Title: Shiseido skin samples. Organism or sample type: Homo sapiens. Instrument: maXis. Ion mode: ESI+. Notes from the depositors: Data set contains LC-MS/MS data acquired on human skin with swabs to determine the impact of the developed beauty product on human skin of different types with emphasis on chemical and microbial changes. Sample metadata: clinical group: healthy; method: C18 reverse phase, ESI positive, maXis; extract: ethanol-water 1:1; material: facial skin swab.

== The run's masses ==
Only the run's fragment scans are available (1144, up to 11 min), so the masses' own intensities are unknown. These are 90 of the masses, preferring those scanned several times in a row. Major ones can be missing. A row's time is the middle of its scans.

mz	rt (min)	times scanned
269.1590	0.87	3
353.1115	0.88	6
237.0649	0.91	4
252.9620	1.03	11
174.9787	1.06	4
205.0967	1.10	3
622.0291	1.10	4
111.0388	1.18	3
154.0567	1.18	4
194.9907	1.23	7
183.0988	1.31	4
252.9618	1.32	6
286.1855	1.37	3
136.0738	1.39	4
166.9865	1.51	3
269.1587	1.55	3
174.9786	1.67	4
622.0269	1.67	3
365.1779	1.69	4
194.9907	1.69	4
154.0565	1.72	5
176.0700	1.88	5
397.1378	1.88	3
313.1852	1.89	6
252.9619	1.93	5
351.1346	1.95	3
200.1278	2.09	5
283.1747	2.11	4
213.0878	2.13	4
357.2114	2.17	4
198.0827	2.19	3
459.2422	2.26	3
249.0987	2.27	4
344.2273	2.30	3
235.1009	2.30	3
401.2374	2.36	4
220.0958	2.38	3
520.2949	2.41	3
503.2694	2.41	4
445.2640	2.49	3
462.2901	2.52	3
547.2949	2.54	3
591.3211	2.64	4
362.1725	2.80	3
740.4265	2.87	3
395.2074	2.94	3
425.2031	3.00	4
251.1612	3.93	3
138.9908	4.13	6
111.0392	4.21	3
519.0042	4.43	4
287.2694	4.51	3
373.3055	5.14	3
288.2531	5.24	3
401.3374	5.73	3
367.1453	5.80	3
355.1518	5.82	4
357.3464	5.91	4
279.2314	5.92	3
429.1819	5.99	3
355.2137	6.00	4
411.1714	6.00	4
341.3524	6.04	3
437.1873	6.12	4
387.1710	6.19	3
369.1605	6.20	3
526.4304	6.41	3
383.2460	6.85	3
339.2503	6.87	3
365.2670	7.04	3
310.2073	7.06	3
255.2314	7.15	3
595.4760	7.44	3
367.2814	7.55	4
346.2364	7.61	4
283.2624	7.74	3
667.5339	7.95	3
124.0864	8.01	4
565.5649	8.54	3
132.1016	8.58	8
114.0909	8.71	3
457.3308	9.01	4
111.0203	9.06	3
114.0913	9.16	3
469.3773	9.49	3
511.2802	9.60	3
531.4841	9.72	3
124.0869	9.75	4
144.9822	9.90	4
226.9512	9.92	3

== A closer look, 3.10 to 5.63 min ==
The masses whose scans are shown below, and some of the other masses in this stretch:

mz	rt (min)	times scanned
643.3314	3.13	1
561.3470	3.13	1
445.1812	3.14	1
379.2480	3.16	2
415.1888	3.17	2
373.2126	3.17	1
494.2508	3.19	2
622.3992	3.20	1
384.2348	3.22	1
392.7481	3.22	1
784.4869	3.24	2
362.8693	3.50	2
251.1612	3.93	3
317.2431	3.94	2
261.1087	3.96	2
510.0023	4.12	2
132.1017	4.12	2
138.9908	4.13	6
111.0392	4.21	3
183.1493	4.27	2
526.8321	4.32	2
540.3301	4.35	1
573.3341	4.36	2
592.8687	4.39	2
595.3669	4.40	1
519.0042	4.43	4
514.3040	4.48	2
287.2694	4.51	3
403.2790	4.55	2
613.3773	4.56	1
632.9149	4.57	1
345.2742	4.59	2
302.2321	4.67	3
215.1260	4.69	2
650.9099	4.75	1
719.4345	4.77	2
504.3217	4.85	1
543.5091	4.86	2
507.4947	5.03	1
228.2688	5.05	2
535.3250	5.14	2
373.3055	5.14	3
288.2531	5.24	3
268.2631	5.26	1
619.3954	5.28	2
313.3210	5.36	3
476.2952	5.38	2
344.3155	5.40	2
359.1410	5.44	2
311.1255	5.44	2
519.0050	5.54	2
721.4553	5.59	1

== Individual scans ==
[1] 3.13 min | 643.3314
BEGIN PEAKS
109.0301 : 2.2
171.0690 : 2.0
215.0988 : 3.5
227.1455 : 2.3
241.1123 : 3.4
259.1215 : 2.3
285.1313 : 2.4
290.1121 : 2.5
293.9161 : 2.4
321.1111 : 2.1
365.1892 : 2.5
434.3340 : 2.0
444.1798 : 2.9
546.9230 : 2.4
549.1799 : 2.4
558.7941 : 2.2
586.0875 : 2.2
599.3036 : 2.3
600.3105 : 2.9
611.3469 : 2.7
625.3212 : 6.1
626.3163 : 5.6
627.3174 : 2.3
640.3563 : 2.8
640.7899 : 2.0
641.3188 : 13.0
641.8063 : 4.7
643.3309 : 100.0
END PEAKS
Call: Best ion formula, uncertain: C27H56KO14+. Another ion of the same compound would help confirm this.

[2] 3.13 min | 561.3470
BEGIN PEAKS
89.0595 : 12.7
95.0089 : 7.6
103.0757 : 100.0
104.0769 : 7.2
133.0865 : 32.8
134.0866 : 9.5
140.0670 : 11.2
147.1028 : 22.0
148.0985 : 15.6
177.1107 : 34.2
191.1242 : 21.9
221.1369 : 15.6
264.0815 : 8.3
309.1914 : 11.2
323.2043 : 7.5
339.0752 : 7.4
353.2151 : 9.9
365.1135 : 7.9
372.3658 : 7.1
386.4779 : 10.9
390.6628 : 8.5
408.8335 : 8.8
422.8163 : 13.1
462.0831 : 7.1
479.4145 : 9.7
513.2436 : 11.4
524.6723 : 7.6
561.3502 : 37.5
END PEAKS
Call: Ion C25H53O13+, likely [M+H]+ of C25H52O13; structure open.
Possible structures for C25H52O13 [M+H]+ (probability):
  COCCOCCOCCOCCOCCOCCOCCOCCOCCOCCOCCOCCO (0.38)
  CC(O)COCCOCCOCCOCCOCCOCCOCCOCCOCCOCCOCCO (0.06)
  something else (0.56)
Peaks:
  89.0595: C4H9O2+
  103.0757: C5H11O2+
  133.0865: C6H13O3+
  147.1028: C7H15O3+
  177.1107: C8H17O4+
  221.1369: C10H21O5+
  309.1914: C14H29O7+
  323.2043: C15H31O7+
  353.2151: C16H33O8+
  561.3502: C25H53O13+ precursor

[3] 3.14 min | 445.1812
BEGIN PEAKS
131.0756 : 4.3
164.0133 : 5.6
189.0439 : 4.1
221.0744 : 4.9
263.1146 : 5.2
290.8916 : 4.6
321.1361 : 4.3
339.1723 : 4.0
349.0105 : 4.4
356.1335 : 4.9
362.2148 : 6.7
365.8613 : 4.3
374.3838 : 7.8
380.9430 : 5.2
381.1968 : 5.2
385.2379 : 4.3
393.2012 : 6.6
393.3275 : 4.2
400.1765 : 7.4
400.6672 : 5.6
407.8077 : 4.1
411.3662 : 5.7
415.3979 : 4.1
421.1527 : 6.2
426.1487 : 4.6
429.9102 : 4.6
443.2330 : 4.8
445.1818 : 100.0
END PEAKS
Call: Best ion formula, uncertain: C22H30NaO8+. Another ion of the same compound would help confirm this.

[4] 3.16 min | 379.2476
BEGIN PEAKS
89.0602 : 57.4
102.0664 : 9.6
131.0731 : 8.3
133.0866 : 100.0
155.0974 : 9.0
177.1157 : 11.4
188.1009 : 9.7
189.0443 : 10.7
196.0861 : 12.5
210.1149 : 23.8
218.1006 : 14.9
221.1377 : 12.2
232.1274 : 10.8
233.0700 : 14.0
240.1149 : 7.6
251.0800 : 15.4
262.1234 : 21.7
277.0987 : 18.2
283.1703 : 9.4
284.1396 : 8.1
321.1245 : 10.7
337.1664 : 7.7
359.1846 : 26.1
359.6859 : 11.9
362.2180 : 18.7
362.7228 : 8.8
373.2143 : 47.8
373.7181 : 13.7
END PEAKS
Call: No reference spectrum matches. Formula: undetermined. Precursor loses NH3 to 362.2180. Small ions: 89.0602 C4H9O2+. Often a marker: 89.0602 (polyethylene glycol unit); isomers are possible.

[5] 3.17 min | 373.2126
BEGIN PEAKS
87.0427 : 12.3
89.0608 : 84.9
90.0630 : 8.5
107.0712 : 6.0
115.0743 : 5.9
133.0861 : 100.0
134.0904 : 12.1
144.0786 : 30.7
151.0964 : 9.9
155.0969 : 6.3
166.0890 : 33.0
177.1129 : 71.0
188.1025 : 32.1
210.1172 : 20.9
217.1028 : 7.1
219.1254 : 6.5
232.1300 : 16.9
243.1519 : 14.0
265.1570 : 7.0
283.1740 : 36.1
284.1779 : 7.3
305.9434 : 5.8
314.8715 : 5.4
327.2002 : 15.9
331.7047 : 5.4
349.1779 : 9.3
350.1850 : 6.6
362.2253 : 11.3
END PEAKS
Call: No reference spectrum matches. Formula: undetermined. Small ions: 89.0608 C4H9O2+, 87.0427 C4H7O2+. Often a marker: 89.0608 (polyethylene glycol unit); isomers are possible.

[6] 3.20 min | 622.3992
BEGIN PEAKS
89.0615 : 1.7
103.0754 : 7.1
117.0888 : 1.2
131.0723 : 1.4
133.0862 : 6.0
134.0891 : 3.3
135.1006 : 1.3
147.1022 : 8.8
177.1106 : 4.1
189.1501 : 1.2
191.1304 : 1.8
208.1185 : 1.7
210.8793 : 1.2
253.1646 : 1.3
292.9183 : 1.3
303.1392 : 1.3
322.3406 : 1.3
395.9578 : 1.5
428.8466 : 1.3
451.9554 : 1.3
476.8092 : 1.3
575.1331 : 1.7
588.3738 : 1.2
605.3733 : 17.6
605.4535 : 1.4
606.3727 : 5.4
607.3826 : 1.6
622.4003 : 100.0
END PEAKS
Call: Best ion formula, uncertain: C27H60NO14+.
Peaks:
  89.0615: C4H9O2+
  103.0754: C5H11O2+
  133.0862: C6H13O3+
  135.1006: C6H15O3+
  147.1022: C7H15O3+
  177.1106: C8H17O4+
  189.1501: C10H21O3+
  208.1185: C8H18NO5+
  253.1646: C11H25O6+
  303.1392: C21H19O2+
  605.3733: C27H57O14+
  606.3727: C26H56NO14+
  622.4003: C27H60NO14+ precursor

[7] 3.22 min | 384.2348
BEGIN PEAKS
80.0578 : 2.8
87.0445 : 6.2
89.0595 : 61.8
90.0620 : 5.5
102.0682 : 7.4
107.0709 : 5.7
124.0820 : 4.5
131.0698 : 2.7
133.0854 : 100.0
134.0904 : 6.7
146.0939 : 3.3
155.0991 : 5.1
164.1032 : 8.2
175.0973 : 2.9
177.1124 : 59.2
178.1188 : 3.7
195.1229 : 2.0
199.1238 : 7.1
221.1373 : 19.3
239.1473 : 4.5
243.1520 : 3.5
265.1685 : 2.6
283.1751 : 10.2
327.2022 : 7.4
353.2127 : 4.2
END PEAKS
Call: Ion C18H35NNaO6+, likely [M+Na]+ of C18H35NO6; structure open. Another ion of the same compound would help confirm this.
Peaks:
  87.0445: C4H7O2+
  89.0595: C4H9O2+
  107.0709: C4H11O3+
  133.0854: C6H13O3+
  164.1032: C8H15NNaO+
  177.1124: C8H17O4+
  221.1373: C10H21O5+
  239.1473: C10H23O6+

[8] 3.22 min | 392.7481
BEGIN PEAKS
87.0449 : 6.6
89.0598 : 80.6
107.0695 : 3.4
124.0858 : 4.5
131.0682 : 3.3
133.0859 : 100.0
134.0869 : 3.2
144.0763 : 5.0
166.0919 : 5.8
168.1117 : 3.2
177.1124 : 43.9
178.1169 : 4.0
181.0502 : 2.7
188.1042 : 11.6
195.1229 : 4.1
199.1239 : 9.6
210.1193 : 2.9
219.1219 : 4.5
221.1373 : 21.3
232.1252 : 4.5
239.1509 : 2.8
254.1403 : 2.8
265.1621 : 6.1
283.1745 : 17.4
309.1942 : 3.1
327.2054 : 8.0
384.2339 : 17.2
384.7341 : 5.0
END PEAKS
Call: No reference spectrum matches. Formula: undetermined. Small ions: 89.0598 C4H9O2+, 87.0449 C4H7O2+. Often a marker: 89.0598 (polyethylene glycol unit); isomers are possible.

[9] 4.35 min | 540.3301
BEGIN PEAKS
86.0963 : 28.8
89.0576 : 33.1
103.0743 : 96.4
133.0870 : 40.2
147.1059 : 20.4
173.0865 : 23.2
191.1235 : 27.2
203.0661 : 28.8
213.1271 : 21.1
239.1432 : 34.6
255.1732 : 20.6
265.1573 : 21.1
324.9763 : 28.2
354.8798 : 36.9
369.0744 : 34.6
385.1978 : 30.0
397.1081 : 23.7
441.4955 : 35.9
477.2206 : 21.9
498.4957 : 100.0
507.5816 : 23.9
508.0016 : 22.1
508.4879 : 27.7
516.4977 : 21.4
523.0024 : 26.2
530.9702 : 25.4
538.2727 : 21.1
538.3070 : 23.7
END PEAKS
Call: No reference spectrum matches. Formula: undetermined. Small ions: 86.0963 C5H12N+. Often a marker: 86.0963 (leucine or isoleucine immonium); isomers are possible.

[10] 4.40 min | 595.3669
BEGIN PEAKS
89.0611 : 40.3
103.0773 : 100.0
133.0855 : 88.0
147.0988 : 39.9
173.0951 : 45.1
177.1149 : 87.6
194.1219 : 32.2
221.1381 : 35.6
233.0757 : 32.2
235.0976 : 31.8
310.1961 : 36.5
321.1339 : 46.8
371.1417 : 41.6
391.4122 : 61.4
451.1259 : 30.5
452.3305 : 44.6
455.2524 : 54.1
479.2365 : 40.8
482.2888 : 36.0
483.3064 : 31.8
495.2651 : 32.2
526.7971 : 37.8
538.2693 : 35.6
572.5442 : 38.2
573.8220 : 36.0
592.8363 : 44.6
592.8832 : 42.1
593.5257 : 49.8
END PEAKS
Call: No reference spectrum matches. Formula: undetermined. Small ions: 103.0773 C5H11O2+, 89.0611 C4H9O2+. Often a marker: 89.0611 (polyethylene glycol unit); isomers are possible.

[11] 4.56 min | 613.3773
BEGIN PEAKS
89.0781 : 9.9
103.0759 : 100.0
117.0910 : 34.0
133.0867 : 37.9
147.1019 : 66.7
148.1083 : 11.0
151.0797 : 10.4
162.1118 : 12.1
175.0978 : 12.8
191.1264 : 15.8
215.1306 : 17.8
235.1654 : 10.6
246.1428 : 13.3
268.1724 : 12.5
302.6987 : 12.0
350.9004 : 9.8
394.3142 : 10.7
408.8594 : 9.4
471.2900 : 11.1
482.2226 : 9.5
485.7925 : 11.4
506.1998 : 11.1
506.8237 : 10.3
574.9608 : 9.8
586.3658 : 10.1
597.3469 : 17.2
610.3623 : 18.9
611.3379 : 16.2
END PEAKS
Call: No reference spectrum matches. Formula: undetermined. Precursor loses HCN to 586.3658.

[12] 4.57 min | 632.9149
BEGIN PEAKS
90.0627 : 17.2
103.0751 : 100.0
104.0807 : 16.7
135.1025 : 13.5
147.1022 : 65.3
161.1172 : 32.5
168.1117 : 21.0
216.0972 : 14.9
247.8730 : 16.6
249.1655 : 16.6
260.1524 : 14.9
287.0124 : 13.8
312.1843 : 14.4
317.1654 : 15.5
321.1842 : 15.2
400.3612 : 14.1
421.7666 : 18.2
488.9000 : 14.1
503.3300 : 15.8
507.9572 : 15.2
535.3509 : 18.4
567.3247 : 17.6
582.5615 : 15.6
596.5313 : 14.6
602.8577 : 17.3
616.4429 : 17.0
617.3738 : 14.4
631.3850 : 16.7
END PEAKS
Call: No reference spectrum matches. Formula: undetermined.

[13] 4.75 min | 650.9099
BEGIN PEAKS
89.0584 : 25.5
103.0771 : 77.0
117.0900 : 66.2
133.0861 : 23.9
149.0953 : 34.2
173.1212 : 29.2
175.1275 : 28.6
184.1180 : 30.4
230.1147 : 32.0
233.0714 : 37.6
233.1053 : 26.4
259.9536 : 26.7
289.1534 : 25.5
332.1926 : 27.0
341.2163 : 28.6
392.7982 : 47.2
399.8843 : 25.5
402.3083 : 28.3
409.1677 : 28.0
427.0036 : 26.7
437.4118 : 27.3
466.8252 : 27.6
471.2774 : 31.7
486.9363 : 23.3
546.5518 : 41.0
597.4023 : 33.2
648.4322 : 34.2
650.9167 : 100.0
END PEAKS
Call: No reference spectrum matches. Formula: undetermined. Small ions: 103.0771 C5H11O2+, 89.0584 C4H9O2+. Often a marker: 89.0584 (polyethylene glycol unit); isomers are possible.

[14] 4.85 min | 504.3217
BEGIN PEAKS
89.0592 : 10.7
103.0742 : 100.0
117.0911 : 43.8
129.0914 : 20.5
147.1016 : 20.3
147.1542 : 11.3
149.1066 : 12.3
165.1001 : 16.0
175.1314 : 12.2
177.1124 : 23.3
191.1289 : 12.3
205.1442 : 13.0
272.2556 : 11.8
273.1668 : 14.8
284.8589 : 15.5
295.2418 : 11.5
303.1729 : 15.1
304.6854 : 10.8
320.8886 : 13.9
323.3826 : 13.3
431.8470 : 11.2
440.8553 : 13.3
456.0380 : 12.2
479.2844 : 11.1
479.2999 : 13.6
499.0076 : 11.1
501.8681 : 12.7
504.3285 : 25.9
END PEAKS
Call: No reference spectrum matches. Candidate ion formulas, none certain: C29H47NO4P+, score 0.58. The first would be C29H46NO4P as [M+H]+. Under C29H47NO4P+: peaks explained: 303.1729 C15H28O4P+, 273.1668 C21H21+.

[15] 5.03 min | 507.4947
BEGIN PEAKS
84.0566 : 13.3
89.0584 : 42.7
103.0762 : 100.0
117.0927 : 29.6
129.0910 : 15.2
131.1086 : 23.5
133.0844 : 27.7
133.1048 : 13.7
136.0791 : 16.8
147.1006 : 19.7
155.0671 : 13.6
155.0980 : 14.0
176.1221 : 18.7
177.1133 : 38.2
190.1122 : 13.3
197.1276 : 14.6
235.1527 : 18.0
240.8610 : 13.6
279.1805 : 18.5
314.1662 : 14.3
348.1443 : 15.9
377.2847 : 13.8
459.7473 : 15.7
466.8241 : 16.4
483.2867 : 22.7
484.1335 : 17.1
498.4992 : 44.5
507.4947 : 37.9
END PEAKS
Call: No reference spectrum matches. Formula: undetermined. Small ions: 131.1086 C7H15O2+, 117.0927 C6H13O2+, 89.0584 C4H9O2+. Often a marker: 89.0584 (polyethylene glycol unit); isomers are possible.

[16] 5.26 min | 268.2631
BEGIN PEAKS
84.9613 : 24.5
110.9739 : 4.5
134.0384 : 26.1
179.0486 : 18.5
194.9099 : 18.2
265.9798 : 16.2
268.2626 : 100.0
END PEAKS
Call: Best ion formula, uncertain: C17H34NO+. Another ion of the same compound would help confirm this.

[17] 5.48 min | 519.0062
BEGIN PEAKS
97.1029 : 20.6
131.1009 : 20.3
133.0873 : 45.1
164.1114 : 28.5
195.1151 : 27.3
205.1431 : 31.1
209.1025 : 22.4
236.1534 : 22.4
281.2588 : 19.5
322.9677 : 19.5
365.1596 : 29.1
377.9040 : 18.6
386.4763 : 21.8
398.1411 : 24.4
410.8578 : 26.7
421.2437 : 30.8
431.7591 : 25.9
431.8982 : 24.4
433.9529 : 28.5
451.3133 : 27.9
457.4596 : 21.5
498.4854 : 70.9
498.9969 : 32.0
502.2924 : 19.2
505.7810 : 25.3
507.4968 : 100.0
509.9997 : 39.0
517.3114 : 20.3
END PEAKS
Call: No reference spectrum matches. Formula: undetermined. Precursor loses HF to 498.9969. Small ions: 97.1029 C7H13+.

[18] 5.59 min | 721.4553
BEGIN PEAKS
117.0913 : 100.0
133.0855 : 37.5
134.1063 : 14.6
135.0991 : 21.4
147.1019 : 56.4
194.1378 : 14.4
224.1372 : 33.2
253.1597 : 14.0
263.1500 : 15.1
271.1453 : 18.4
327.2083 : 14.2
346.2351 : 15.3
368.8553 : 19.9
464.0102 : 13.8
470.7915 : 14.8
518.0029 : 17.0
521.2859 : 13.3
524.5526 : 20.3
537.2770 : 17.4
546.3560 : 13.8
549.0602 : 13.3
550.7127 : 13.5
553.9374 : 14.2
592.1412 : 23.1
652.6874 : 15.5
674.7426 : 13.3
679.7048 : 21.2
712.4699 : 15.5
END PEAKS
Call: Best ion formula, uncertain: C34H70N2NaO8S2+. Another ion of the same compound would help confirm this.
Peaks:
  117.0913: C6H13O2+
  147.1019: C7H15O3+
  194.1378: C8H20NO4+
  521.2859: C22H46N2NaO8S+

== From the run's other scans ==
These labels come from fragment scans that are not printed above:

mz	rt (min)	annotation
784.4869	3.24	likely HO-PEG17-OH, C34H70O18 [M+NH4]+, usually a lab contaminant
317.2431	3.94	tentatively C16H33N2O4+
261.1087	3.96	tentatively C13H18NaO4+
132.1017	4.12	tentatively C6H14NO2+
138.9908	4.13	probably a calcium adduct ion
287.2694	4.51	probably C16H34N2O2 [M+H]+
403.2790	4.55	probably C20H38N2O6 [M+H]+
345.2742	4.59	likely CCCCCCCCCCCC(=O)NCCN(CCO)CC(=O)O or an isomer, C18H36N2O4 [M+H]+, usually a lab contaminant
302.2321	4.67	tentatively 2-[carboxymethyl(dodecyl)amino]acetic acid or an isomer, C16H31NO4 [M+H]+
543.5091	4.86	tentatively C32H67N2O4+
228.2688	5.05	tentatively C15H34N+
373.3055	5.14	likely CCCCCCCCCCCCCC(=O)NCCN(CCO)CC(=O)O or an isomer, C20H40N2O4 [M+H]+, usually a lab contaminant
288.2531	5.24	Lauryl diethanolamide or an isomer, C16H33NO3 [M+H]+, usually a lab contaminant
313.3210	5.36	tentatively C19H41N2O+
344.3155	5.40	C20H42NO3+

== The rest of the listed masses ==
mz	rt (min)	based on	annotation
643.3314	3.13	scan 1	tentatively C27H56KO14+
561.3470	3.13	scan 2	probably C25H52O13 [M+H]+
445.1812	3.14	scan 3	tentatively C22H30NaO8+
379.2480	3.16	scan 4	unassigned
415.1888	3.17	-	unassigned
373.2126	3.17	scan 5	unassigned
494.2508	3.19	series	probably a PEG-type polymer or detergent, one of a series with steps of C2H4O
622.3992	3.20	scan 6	tentatively C27H60NO14+
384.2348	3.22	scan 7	probably C18H35NO6 [M+Na]+
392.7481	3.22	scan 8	unassigned
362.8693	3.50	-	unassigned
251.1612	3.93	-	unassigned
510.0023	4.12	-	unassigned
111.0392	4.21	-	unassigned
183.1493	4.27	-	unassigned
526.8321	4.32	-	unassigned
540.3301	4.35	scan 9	unassigned
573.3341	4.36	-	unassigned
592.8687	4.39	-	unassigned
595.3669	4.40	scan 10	unassigned
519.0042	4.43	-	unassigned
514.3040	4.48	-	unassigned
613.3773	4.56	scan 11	unassigned
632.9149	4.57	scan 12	unassigned
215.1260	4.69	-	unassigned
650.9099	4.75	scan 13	unassigned
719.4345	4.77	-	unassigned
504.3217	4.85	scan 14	unassigned
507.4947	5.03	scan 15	unassigned
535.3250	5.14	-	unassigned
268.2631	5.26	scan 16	tentatively C17H34NO+
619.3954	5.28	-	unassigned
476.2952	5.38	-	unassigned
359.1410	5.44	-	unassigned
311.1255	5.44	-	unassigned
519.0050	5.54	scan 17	unassigned
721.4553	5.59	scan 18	tentatively C34H70N2NaO8S2+